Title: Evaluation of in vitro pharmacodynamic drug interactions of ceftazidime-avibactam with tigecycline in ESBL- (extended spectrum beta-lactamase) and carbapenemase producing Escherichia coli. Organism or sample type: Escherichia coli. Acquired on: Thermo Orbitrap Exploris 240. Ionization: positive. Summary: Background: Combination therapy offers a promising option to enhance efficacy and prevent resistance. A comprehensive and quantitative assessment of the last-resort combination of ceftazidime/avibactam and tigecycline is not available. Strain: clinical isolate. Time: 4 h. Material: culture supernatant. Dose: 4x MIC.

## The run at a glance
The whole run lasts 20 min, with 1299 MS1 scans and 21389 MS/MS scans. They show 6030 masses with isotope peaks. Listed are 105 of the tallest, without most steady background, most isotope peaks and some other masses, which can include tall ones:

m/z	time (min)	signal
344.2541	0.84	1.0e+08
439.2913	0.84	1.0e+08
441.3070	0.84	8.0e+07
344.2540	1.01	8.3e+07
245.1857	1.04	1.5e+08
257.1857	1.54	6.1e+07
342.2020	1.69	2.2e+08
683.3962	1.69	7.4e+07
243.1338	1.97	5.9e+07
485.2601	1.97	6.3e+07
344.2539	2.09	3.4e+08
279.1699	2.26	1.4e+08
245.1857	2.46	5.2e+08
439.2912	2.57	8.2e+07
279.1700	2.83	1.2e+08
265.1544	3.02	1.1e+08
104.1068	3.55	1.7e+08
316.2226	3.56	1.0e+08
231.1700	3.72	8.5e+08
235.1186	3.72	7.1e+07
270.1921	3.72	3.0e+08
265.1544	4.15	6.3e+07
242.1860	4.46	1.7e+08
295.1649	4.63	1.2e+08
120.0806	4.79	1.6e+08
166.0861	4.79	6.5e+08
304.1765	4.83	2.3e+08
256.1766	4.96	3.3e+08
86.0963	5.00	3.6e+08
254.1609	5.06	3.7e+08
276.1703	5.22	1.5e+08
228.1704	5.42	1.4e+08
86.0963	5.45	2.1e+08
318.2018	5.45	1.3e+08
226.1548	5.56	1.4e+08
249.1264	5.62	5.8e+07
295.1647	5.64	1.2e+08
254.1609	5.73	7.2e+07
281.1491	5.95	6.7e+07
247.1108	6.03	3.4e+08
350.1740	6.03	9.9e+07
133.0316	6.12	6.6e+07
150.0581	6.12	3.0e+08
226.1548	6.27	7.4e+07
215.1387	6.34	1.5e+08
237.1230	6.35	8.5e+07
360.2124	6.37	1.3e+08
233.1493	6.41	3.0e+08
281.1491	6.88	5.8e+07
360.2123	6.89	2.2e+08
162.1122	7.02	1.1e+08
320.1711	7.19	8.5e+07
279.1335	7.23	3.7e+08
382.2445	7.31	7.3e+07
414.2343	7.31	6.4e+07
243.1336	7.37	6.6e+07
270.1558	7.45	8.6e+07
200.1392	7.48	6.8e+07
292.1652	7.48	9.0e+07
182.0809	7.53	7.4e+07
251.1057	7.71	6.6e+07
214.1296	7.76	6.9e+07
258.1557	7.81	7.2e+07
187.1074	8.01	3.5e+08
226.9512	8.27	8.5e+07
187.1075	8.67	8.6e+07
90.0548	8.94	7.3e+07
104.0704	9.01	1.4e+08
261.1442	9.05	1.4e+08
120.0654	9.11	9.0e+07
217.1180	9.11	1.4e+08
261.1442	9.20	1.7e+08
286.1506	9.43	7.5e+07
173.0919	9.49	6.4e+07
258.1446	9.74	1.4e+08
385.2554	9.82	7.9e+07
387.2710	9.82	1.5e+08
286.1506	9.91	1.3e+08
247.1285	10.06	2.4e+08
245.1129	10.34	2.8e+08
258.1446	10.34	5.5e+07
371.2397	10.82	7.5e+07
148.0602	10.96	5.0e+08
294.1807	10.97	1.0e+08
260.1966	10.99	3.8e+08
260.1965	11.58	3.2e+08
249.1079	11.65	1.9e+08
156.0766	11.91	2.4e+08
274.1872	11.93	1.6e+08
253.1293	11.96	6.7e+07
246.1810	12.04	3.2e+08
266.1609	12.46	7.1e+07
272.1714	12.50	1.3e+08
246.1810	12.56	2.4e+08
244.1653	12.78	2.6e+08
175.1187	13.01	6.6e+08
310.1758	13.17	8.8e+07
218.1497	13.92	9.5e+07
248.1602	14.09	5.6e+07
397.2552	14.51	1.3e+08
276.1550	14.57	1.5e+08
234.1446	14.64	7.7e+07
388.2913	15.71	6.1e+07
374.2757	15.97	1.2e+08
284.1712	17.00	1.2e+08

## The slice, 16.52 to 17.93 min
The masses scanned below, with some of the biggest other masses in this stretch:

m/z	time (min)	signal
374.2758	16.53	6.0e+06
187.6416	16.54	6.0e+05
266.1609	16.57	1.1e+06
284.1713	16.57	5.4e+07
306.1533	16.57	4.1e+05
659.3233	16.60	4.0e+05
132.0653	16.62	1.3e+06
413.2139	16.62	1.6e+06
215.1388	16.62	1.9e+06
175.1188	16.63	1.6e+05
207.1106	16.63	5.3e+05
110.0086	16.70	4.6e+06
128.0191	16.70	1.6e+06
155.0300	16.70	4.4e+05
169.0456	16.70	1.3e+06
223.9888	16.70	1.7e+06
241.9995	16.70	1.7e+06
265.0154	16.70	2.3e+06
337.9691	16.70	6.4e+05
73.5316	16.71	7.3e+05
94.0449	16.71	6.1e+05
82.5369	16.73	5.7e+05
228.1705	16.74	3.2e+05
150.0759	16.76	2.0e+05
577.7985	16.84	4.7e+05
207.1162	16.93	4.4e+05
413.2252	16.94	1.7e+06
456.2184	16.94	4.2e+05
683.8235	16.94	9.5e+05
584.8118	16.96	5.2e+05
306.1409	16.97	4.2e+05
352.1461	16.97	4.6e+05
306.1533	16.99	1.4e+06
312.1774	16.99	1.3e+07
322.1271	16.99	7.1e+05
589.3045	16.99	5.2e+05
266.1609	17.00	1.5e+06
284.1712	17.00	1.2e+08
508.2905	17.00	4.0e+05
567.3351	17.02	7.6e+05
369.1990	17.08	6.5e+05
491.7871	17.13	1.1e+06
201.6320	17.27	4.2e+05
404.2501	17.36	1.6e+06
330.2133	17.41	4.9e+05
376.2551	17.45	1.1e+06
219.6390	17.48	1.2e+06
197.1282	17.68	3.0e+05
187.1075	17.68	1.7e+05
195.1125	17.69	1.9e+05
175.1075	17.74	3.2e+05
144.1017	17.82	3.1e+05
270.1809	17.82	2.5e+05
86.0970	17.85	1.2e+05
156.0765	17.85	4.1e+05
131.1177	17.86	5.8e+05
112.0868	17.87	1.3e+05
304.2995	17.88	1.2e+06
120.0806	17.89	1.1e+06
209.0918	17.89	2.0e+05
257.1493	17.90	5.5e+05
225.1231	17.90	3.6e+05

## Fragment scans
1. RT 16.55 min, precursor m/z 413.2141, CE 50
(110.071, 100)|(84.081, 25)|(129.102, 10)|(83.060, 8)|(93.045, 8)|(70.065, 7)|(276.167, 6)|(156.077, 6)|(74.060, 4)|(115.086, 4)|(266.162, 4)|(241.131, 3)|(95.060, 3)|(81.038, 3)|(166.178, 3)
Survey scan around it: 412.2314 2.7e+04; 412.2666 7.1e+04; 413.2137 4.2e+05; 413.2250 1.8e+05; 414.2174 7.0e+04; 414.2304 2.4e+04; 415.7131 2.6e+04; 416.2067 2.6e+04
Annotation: Tentatively NCCCCC(NC(=O)C(N)Cc1cnc[nH]1)C(=O)NC(CCC(=O)O)C(=O)O or a related isomer (C17H28N6O6, [M+H]+).
Peak assignments: 276.167: C10H22N5O4+ (loss of C7H7NO2); 156.077: C6H10N3O2+; 129.102: C6H13N2O+; 110.071: C5H8N3+; 93.045: C5H5N2+; 84.081: C5H10N+; 83.060: C4H7N2+; 70.065: C4H8N+

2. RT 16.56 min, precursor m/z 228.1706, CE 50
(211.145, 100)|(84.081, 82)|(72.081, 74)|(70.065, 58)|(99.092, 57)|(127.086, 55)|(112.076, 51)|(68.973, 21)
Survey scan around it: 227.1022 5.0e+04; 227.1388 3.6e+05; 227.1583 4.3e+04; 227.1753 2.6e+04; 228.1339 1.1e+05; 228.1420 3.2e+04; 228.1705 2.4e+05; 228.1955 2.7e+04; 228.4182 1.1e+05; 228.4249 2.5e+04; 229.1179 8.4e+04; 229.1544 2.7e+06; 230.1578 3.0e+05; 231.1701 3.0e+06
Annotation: Ion formula C11H22N3O2+; adduct and structure open. The spectrum may be mixed.
Peak assignments: 127.086: C6H11N2O+ (loss of C5H11NO); 112.076: C6H10NO+ (loss of C5H12N2O); 99.092: C5H11N2+ (loss of C6H11NO2); 84.081: C5H10N+ (loss of C6H12N2O2); 72.081: C4H10N+ (loss of C7H12N2O2); 70.065: C4H8N+ (loss of C7H14N2O2)

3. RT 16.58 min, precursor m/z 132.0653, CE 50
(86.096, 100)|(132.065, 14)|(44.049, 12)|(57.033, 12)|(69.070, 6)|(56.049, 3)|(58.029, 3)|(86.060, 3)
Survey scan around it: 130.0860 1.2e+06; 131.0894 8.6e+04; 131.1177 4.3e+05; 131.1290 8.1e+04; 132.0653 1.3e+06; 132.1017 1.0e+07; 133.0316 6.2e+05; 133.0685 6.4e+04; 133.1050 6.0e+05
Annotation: Ion formula C5H10NO3+; adduct and structure open. Much of the strong signal is not assigned to this ion. The spectrum may be mixed.

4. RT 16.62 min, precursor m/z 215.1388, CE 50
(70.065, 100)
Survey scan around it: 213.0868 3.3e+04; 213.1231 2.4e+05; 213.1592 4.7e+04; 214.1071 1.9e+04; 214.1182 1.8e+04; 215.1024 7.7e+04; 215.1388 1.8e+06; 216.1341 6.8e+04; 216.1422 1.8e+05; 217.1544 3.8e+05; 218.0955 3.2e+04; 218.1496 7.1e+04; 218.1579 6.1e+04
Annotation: [M+H]+ of C10H18N2O3; probably H-Pro-Val-OH, CC(C)C(NC(=O)C1CCCN1)C(=O)O or a near isomer. Likely class: Carboxylic acids and derivatives.
Peak assignments: 70.065: C4H8N+ (loss of C6H11NO3)

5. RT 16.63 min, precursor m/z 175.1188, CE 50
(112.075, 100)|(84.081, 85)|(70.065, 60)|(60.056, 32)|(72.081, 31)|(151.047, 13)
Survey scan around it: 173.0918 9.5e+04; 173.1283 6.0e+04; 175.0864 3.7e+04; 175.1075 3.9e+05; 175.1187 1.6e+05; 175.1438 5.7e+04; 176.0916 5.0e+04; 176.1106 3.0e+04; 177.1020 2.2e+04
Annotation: [M+H]+ of C6H14N4O2, probably Arginine, NC(N)=NCCCC(N)C(=O)O. Likely class: Carboxylic acids and derivatives. The spectrum may be mixed.
Peak assignments: 84.081: C5H10N+ (loss of CH5N3O2); 72.081: C4H10N+ (loss of C2H5N3O2); 70.065: C4H8N+ (loss of C2H7N3O2)
Structure candidates for C6H14N4O2 [M+H]+, most likely first: Arginine, NC(N)=NCCCC(N)C(=O)O 75%; other 25%

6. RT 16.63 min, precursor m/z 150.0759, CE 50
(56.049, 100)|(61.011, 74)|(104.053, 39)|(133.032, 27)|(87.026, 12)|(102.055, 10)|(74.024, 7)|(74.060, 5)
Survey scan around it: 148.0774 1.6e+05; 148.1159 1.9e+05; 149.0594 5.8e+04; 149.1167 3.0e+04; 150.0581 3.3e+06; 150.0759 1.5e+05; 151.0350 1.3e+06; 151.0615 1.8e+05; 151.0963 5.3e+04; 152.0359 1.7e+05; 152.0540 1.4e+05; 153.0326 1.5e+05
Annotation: Likely formula C5H11NO4 ([M+H]+, ion C5H12NO4+). Much of the strong signal is not assigned to this ion. The spectrum may be mixed.

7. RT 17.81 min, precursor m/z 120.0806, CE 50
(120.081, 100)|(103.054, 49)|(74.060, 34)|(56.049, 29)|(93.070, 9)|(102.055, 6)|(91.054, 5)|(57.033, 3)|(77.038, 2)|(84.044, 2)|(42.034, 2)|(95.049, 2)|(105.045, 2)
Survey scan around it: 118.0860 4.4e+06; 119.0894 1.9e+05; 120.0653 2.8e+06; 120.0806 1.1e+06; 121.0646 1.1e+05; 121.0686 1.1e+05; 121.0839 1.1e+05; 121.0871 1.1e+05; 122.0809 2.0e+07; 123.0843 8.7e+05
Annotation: Ion formula C8H10N+; adduct and structure open. May be an in-source fragment.
Peak assignments: 120.081: C8H10N+ precursor; 103.054: C8H7+ (loss of NH3); 93.070: C7H9+ (loss of HCN); 91.054: C7H7+ (loss of CH3N); 77.038: C6H5+ (loss of C2H5N); 56.049: C3H6N+ (loss of C5H4); 42.034: C2H4N+ (loss of C6H6)

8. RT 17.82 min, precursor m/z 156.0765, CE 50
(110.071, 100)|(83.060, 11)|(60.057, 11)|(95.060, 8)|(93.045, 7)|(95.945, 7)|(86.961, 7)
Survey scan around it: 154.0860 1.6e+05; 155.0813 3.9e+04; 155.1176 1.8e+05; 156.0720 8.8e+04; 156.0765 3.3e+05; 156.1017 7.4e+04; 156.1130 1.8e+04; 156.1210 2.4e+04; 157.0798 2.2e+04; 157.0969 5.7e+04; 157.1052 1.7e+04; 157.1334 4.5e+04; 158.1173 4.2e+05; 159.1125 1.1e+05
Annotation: Ion formula C6H10N3O2+; adduct and structure open.
Peak assignments: 110.071: C5H8N3+ (loss of CH2O2); 95.060: C5H7N2+ (loss of CH3NO2); 93.045: C5H5N2+ (loss of CH5NO2); 83.060: C4H7N2+ (loss of C2H3NO2)

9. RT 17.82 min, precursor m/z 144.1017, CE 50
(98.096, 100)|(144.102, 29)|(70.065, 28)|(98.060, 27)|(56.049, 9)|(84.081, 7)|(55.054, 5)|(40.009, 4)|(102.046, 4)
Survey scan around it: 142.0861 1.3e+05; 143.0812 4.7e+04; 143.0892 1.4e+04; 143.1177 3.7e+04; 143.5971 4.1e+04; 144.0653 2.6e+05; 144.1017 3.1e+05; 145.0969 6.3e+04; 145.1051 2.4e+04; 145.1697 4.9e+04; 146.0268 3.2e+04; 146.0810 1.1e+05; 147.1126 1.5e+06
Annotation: Ion formula C7H14NO2+; adduct and structure open.
Peak assignments: 144.102: C7H14NO2+ precursor; 98.096: C6H12N+ (loss of CH2O2); 98.060: C5H8NO+ (loss of C2H6O); 84.081: C5H10N+ (loss of C2H4O2); 70.065: C4H8N+ (loss of C3H6O2); 56.049: C3H6N+ (loss of C4H8O2); 55.054: C4H7+ (loss of C3H7NO2)

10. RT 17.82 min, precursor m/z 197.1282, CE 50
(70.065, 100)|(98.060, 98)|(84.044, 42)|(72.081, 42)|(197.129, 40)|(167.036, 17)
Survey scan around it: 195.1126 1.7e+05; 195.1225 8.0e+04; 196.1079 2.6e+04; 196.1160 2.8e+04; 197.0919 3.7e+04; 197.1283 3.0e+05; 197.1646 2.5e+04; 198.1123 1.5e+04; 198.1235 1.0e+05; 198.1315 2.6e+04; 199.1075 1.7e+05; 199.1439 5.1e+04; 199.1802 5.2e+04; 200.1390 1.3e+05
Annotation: Ion formula C10H17N2O2+; adduct and structure open. May be an in-source fragment.
Peak assignments: 197.129: C10H17N2O2+ precursor; 98.060: C5H8NO+ (loss of C5H9NO); 84.044: C4H6NO+ (loss of C6H11NO); 72.081: C4H10N+ (loss of C6H7NO2); 70.065: C4H8N+ (loss of C6H9NO2)

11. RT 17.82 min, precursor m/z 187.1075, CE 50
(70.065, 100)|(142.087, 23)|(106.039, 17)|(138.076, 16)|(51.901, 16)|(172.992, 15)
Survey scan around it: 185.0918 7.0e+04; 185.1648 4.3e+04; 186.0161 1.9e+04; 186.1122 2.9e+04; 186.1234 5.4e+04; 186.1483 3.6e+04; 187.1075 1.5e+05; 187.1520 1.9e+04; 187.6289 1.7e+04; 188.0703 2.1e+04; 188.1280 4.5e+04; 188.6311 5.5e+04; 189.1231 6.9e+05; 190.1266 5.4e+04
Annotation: Likely formula C8H14N2O3 ([M+H]+, ion C8H15N2O3+).
Peak assignments: 142.087: C7H12NO2+ (loss of CH3NO); 70.065: C4H8N+ (loss of C4H7NO3)
Structure candidates for C8H14N2O3 [M+H]+, most likely first: Alanyl-proline, CC(N)C(=O)N1CCCC1C(=O)O 18%; other 82%

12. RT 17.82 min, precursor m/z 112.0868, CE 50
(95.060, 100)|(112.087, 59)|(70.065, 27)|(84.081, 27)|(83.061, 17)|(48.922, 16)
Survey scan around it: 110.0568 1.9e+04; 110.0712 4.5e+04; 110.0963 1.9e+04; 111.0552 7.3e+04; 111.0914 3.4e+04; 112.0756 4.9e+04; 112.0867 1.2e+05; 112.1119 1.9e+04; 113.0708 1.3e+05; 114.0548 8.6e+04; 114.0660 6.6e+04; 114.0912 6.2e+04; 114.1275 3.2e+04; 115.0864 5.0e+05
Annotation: Likely formula C5H9N3 ([M+H]+, ion C5H10N3+).
Peak assignments: 112.087: C5H10N3+ precursor; 95.060: C5H7N2+ (loss of NH3); 83.061: C4H7N2+ (loss of CH3N); 70.065: C4H8N+ (loss of CH2N2)
Structure candidates for C5H9N3 [M+H]+, most likely first: Histamine, NCCc1c[nH]cn1 37%; Betazole, NCCc1ccn[nH]1 3%; other 60%

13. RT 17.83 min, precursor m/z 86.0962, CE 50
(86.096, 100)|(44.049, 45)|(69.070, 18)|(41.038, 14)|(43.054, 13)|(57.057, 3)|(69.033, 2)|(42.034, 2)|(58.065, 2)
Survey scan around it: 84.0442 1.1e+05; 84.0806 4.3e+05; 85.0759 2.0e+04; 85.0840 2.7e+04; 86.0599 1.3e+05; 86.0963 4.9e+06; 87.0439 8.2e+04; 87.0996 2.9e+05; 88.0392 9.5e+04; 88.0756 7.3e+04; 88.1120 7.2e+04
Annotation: Ion formula C5H12N+; adduct and structure open. May be an in-source fragment.
Peak assignments: 86.096: C5H12N+ precursor; 69.070: C5H9+ (loss of NH3); 58.065: C3H8N+ (loss of C2H4); 44.049: C2H6N+ (loss of C3H6); 43.054: C3H7+ (loss of C2H5N); 42.034: C2H4N+ (loss of C3H8); 41.038: C3H5+ (loss of C2H7N)

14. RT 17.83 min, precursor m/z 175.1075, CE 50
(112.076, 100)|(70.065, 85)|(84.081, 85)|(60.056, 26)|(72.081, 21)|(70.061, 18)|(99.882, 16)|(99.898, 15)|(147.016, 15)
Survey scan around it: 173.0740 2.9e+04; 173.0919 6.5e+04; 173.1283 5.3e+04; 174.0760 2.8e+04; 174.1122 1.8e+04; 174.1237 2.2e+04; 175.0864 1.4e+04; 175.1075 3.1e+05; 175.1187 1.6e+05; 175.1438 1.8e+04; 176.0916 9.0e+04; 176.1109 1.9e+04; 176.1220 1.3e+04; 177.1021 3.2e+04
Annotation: Ion formula C7H15N2O3+; adduct and structure open.
Peak assignments: 112.076: C6H10NO+ (loss of CH5NO2); 84.081: C5H10N+ (loss of C2H5NO3); 72.081: C4H10N+ (loss of C3H5NO3); 70.065: C4H8N+ (loss of C3H7NO3)
Structure candidates for C7H14N2O3 [M+H]+, most likely first: N-epsilon-Formyl-L-lysine, NC(CCCCNC=O)C(=O)O 19%; other 81%

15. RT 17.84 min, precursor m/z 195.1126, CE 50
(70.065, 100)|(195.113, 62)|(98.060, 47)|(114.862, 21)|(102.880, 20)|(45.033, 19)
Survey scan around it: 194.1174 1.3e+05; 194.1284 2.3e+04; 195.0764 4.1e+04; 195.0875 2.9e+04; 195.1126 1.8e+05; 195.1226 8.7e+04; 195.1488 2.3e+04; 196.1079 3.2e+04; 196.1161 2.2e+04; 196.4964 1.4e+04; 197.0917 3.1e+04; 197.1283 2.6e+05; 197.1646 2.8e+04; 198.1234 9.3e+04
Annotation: Likely formula C10H14N2O2 ([M+H]+, ion C10H15N2O2+).
Peak assignments: 195.113: C10H15N2O2+ precursor; 98.060: C5H8NO+ (loss of C5H7NO); 70.065: C4H8N+ (loss of C6H7NO2); 45.033: C2H5O+ (loss of C8H10N2O)
Structure candidates for C10H14N2O2 [M+H]+, most likely first: O=C1C2CCCN2C(=O)C2CCCN12 26%; CC1=CCN(N2CCC(C)C2=O)C1=O (in silico) 3%; other 71%

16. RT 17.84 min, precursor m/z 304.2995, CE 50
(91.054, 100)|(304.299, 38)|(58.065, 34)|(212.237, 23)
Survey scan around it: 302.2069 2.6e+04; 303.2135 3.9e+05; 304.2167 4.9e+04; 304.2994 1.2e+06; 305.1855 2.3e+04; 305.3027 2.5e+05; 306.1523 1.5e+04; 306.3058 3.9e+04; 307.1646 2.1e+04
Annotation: Ion formula C21H38N+; adduct and structure open. Likely class: Benzene and substituted derivatives.
Peak assignments: 304.299: C21H38N+ precursor; 212.237: C14H30N+ (loss of C7H8); 91.054: C7H7+; 58.065: C3H8N+

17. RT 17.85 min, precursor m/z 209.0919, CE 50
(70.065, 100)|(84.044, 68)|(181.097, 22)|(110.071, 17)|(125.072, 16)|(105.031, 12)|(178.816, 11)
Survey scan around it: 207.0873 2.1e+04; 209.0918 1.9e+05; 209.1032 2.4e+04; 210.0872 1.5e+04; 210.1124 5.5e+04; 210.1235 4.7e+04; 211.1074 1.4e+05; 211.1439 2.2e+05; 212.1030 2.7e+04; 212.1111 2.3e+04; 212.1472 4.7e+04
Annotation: Ion formula C10H13N2O3+; adduct and structure open.
Peak assignments: 181.097: C9H13N2O2+ (loss of CO); 125.072: C6H9N2O+ (loss of C4H4O2); 84.044: C4H6NO+ (loss of C6H7NO2); 70.065: C4H8N+ (loss of C6H5NO3)
Structure candidates, most likely first: 1,7-diazatricyclo[7.3.0.03,7]dodecane-2,6,8-trione, O=C1C2CCC(=O)N2C(=O)C2CCCN12 as [M+H]+ 21%; Cyclo(Pro-Glu), O=C(O)CCC1NC(=O)C2CCCN2C1=O as [M+H-H2O]+ 10%; PyroGlu-Pro, O=C1CCC(C(=O)N2CCCC2C(=O)O)N1 as [M+H-H2O]+ 6%; other 63%

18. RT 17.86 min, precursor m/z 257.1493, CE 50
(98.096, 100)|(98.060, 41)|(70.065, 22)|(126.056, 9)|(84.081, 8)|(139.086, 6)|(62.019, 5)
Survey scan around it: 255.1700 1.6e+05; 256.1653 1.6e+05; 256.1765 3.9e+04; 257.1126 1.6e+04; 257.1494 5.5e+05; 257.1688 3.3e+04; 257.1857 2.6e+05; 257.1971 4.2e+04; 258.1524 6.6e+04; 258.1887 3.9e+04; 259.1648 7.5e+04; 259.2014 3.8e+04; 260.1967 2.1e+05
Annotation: Likely formula C12H20N2O4 ([M+H]+, ion C12H21N2O4+).
Peak assignments: 139.086: C7H11N2O+ (loss of C5H10O3); 126.056: C6H8NO2+ (loss of C6H13NO2); 98.096: C6H12N+ (loss of C6H9NO4); 98.060: C5H8NO+ (loss of C7H13NO3); 84.081: C5H10N+ (loss of C7H11NO4); 70.065: C4H8N+ (loss of C8H13NO4)
Structure candidates for C12H20N2O4 [M+H]+, most likely first: CCC(C)C(NC(=O)CN1CCCC1=O)C(=O)O 10%; CC(C)CC(NC(=O)C1CCCN1C=O)C(=O)O (in silico) 6%; CCC(C)C(NC(=O)C1CCCN1C=O)C(=O)O (in silico) 5%; CC(C)CC(NC(=O)CN1CCCC1=O)C(=O)O 3%; other 76%

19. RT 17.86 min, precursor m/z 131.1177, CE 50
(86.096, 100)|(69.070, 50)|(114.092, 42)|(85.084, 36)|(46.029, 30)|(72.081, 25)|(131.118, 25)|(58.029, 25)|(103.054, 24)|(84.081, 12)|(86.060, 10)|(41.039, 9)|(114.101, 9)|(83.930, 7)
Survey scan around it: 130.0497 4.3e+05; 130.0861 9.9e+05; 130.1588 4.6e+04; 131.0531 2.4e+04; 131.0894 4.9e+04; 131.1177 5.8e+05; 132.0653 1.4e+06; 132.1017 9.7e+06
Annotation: Likely formula C6H14N2O ([M+H]+, ion C6H15N2O+). Likely class: Carboxylic acids and derivatives.
Peak assignments: 131.118: C6H15N2O+ precursor; 114.092: C6H12NO+ (loss of NH3); 86.096: C5H12N+ (loss of CH3NO); 86.060: C4H8NO+ (loss of C2H7N); 84.081: C5H10N+ (loss of CH5NO); 72.081: C4H10N+ (loss of C2H5NO); 69.070: C5H9+ (loss of CH6N2O); 58.029: C2H4NO+ (loss of C4H11N); 46.029: CH4NO+ (loss of C5H11N); 41.039: C3H5+ (loss of C3H10N2O)
Structure candidates for C6H14N2O [M+H]+, most likely first: N-(5-aminopentyl)formamide, NCCCCCNC=O 45%; other 55%

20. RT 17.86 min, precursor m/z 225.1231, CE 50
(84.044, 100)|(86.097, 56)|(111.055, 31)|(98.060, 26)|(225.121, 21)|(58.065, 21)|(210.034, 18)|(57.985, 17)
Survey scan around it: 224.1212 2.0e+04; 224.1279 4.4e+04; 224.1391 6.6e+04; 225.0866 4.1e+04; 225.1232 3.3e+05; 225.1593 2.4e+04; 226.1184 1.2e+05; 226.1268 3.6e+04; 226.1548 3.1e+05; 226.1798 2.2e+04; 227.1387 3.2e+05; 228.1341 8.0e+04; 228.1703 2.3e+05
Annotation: Ion formula C11H17N2O3+; adduct and structure open.
Peak assignments: 225.121: C11H17N2O3+ precursor; 111.055: C5H7N2O+ (loss of C6H10O2); 98.060: C5H8NO+ (loss of C6H9NO2); 86.097: C5H12N+ (loss of C6H5NO3); 84.044: C4H6NO+ (loss of C7H11NO2); 58.065: C3H8N+ (loss of C8H9NO3)

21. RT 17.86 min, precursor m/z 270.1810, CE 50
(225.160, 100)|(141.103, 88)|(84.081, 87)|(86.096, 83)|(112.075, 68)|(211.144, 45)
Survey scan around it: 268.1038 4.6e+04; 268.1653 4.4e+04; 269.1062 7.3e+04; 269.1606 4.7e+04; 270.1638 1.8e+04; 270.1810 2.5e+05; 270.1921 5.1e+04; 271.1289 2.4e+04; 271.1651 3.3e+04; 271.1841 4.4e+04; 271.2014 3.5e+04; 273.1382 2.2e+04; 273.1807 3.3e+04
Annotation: Ion formula C13H24N3O3+; adduct and structure open.
Peak assignments: 225.160: C12H21N2O2+ (loss of CH3NO); 211.144: C11H19N2O2+ (loss of C2H5NO); 141.103: C7H13N2O+ (loss of C6H11NO2); 112.075: C6H10NO+ (loss of C7H14N2O2); 86.096: C5H12N+ (loss of C8H12N2O3); 84.081: C5H10N+ (loss of C8H14N2O3)

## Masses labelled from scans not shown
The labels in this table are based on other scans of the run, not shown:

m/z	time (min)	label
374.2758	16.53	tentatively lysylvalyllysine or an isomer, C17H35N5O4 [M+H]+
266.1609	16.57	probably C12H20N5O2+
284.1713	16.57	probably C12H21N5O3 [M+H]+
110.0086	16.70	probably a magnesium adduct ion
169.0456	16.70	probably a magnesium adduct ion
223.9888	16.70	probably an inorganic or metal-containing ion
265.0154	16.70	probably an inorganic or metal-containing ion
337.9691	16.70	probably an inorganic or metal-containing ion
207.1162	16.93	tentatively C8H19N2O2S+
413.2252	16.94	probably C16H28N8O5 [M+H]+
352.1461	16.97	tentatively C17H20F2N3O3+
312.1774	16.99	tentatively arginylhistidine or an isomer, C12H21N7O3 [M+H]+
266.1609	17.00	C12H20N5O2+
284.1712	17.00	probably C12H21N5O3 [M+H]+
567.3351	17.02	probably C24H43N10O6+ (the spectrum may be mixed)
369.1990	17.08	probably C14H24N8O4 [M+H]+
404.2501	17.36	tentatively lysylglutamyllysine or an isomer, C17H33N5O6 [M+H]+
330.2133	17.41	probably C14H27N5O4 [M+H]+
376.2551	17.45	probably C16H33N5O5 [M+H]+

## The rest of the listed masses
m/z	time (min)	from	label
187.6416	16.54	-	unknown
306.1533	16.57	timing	probably [M+Na]+ of the molecule that gives 284.1713 (C12H21N5O3)
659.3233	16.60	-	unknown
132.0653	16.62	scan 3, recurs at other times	probably C5H10NO3+ (the spectrum may be mixed) (perhaps background, or a peak's tail)
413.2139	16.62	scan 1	tentatively NCCCCC(NC(=O)C(N)Cc1cnc[nH]1)C(=O)NC(CCC(=O)O)C(=O)O or an isomer, C17H28N6O6 [M+H]+
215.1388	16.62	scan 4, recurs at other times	likely H-Pro-Val-OH or an isomer, C10H18N2O3 [M+H]+ (perhaps background, or a peak's tail)
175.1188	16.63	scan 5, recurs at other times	likely Arginine, C6H14N4O2 [M+H]+ (the spectrum may be mixed) (perhaps background, or a peak's tail)
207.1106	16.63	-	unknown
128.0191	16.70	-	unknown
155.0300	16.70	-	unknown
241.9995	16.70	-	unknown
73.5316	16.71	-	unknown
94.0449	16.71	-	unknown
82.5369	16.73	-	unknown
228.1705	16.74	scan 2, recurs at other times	C11H22N3O2+ (the spectrum may be mixed) (perhaps background, or a peak's tail)
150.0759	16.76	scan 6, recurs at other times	probably C5H11NO4 [M+H]+ (the spectrum may be mixed) (perhaps background, or a peak's tail)
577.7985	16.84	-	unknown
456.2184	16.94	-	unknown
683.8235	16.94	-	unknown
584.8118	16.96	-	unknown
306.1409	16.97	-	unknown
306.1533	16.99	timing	probably [M+Na]+ of the molecule that gives 284.1712 (C12H21N5O3)
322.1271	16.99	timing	probably [M+K]+ of the molecule that gives 284.1712 (C12H21N5O3)
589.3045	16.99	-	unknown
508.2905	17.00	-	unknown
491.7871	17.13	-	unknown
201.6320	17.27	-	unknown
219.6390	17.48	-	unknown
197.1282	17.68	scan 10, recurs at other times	C10H17N2O2+ (perhaps background, or a peak's tail)
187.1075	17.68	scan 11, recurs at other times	probably C8H14N2O3 [M+H]+ (perhaps background, or a peak's tail)
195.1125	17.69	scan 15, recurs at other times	probably C10H14N2O2 [M+H]+ (perhaps background, or a peak's tail)
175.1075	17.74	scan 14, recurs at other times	C7H15N2O3+ (perhaps background, or a peak's tail)
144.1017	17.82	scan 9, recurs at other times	C7H14NO2+ (perhaps background, or a peak's tail)
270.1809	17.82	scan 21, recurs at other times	C13H24N3O3+ (perhaps background, or a peak's tail)
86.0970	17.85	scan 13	C5H12N+
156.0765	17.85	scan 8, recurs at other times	C6H10N3O2+ (perhaps background, or a peak's tail)
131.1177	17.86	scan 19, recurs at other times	probably C6H14N2O [M+H]+ (perhaps background, or a peak's tail)
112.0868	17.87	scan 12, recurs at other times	probably C5H9N3 [M+H]+ (perhaps background, or a peak's tail)
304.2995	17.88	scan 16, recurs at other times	C21H38N+ (perhaps background, or a peak's tail)
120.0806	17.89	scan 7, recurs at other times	C8H10N+ (perhaps background, or a peak's tail)
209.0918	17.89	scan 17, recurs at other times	C10H13N2O3+ (perhaps background, or a peak's tail)
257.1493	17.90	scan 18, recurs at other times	probably C12H20N2O4 [M+H]+ (perhaps background, or a peak's tail)
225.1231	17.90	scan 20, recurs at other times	C11H17N2O3+ (perhaps background, or a peak's tail)

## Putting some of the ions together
- At 16.57 min, 2 masses probably come from one molecule, C12H21N5O3: 284.1713 [M+H]+ and 306.1533 [M+Na]+.
- At 17.00 min, 3 masses probably come from one molecule, C12H21N5O3: 284.1712 [M+H]+, 306.1533 [M+Na]+ and 322.1271 [M+K]+.